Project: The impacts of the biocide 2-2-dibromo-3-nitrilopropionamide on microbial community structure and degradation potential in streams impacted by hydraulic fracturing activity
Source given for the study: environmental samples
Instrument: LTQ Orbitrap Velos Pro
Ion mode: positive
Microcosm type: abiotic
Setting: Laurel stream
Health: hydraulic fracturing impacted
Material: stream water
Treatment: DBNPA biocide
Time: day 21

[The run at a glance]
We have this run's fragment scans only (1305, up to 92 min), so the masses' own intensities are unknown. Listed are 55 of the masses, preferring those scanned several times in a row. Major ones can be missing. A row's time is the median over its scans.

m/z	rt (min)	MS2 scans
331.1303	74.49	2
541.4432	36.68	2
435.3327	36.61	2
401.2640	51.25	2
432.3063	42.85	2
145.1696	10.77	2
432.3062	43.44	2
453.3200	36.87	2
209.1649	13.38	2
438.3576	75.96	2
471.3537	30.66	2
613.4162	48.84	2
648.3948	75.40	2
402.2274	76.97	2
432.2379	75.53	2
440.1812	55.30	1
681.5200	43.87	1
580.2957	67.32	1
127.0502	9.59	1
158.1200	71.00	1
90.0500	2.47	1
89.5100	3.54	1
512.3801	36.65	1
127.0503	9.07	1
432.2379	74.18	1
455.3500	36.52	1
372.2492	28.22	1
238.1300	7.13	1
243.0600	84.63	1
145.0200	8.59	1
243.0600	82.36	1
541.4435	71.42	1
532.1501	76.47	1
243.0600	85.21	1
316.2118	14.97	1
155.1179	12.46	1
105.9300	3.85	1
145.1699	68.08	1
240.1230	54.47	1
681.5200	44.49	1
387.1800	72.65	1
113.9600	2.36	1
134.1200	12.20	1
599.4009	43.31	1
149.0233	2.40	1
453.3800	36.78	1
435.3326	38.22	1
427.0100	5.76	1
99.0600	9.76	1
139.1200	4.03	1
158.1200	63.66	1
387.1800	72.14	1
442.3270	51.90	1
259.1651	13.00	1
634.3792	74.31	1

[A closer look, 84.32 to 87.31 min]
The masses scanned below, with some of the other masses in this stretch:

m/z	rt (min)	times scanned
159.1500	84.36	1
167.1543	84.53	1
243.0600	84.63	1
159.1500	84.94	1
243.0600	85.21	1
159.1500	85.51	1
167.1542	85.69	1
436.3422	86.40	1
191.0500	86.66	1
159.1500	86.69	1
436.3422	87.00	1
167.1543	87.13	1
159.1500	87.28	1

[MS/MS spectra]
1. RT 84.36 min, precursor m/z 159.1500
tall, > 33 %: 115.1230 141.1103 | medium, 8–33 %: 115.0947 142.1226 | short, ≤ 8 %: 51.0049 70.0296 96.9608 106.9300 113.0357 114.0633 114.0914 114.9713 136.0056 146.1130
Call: C8H19N2O+; most likely C8H18N2O as [M+H]+. No structure assigned. Estimated probability 0.76.
Fragment ions:
  70.0296 C3H4NO+
  114.0914 C6H12NO+
  115.1230 C6H15N2+
  142.1226 C8H16NO+

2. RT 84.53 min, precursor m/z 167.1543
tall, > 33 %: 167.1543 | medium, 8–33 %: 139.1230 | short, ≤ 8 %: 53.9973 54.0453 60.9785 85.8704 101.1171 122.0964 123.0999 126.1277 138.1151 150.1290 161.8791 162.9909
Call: Best ion formula, uncertain: C10H19N2+. A better scan would help confirm this. Estimated probability 0.73.
Fragment ions:
  122.0964 C8H12N+
  126.1277 C8H16N+
  139.1230 C8H15N2+
  167.1543 precursor

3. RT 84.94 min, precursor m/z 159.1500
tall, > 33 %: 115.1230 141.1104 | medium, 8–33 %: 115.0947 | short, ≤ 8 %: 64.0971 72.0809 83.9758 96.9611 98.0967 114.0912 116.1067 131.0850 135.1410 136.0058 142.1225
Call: C8H19N2O+; most likely C8H18N2O as [M+H]+. No structure assigned. Estimated probability 0.76.
Fragment ions:
  114.0912 C6H12NO+
  115.1230 C6H15N2+
  116.1067 C6H14NO+
  142.1225 C8H16NO+

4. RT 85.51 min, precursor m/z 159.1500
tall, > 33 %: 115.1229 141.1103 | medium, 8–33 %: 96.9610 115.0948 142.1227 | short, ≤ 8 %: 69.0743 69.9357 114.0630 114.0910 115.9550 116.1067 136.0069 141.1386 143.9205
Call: C8H19N2O+; most likely C8H18N2O as [M+H]+. No structure assigned. Estimated probability 0.77.
Fragment ions:
  114.0910 C6H12NO+
  115.1229 C6H15N2+
  116.1067 C6H14NO+
  141.1386 C8H17N2+
  142.1227 C8H16NO+

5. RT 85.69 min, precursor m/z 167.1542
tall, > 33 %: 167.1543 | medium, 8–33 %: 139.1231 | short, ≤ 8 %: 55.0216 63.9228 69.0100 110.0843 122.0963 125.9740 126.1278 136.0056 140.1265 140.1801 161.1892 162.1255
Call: Composition C10H19N2+; not identified further. A better scan would help confirm this. Estimated probability 0.98.
Fragment ions:
  122.0963 C8H12N+
  126.1278 C8H16N+
  139.1231 C8H15N2+
  167.1543 precursor

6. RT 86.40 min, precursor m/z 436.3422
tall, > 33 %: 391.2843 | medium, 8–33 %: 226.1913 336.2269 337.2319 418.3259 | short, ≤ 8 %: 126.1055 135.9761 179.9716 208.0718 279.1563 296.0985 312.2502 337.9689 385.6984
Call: Best ion formula, uncertain: C26H46NO4+. Estimated probability 0.69.
Fragment ions:
  391.2843 C24H39O4+

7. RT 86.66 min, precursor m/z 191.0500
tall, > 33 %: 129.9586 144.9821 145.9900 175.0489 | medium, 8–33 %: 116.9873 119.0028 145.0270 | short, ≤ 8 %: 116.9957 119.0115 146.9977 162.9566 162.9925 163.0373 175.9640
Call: Likely calcium adduct ion: CaC5H14N3Cl+. Estimated probability 0.61.

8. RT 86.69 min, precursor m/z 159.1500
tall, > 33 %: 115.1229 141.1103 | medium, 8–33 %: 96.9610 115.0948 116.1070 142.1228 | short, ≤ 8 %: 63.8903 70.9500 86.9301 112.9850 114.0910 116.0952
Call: C8H19N2O+; most likely C8H18N2O as [M+H]+. No structure assigned. Estimated probability 0.77.
Fragment ions:
  115.1229 C6H15N2+
  116.1070 C6H14NO+
  142.1228 C8H16NO+

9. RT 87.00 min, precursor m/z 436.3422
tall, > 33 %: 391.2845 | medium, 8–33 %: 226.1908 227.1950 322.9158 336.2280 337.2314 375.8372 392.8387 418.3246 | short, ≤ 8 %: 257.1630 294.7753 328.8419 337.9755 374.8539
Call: Best ion formula, uncertain: C26H46NO4+. Estimated probability 0.69.
Fragment ions:
  336.2280 C20H32O4+•
  391.2845 C24H39O4+

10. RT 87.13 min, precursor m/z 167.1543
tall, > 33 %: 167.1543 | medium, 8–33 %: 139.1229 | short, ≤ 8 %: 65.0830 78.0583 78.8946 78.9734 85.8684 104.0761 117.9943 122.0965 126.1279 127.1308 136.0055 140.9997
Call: Composition C10H19N2+; not identified further. A better scan would help confirm this. Estimated probability 0.96.
Fragment ions:
  122.0965 C8H12N+
  126.1279 C8H16N+
  139.1229 C8H15N2+
  167.1543 precursor

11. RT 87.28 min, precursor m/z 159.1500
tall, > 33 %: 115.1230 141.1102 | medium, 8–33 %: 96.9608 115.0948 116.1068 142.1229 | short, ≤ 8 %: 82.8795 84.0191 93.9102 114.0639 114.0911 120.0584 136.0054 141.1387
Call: Best ion formula, uncertain: C8H19N2O+. The call may need more than this one scan. Estimated probability 0.79.
Fragment ions:
  114.0911 C6H12NO+
  115.1230 C6H15N2+
  116.1068 C6H14NO+
  141.1387 C8H17N2+
  142.1229 C8H16NO+

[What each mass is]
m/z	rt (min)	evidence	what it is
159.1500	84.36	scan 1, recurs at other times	probably C8H18N2O [M+H]+ (perhaps background, or a peak's tail)
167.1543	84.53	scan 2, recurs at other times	tentatively C10H19N2+ (perhaps background, or a peak's tail)
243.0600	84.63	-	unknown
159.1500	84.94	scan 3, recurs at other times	probably C8H18N2O [M+H]+ (perhaps background, or a peak's tail)
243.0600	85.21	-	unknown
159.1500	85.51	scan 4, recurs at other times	probably C8H18N2O [M+H]+ (perhaps background, or a peak's tail)
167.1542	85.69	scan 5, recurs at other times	probably C10H19N2+ (perhaps background, or a peak's tail)
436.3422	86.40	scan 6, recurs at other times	tentatively C26H46NO4+ (perhaps background, or a peak's tail)
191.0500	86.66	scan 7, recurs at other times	probably a calcium adduct ion (perhaps background, or a peak's tail)
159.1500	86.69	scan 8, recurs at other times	probably C8H18N2O [M+H]+ (perhaps background, or a peak's tail)
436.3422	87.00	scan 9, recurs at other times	tentatively C26H46NO4+ (perhaps background, or a peak's tail)
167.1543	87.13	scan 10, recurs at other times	probably C10H19N2+ (perhaps background, or a peak's tail)
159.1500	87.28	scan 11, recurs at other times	tentatively C8H19N2O+ (perhaps background, or a peak's tail)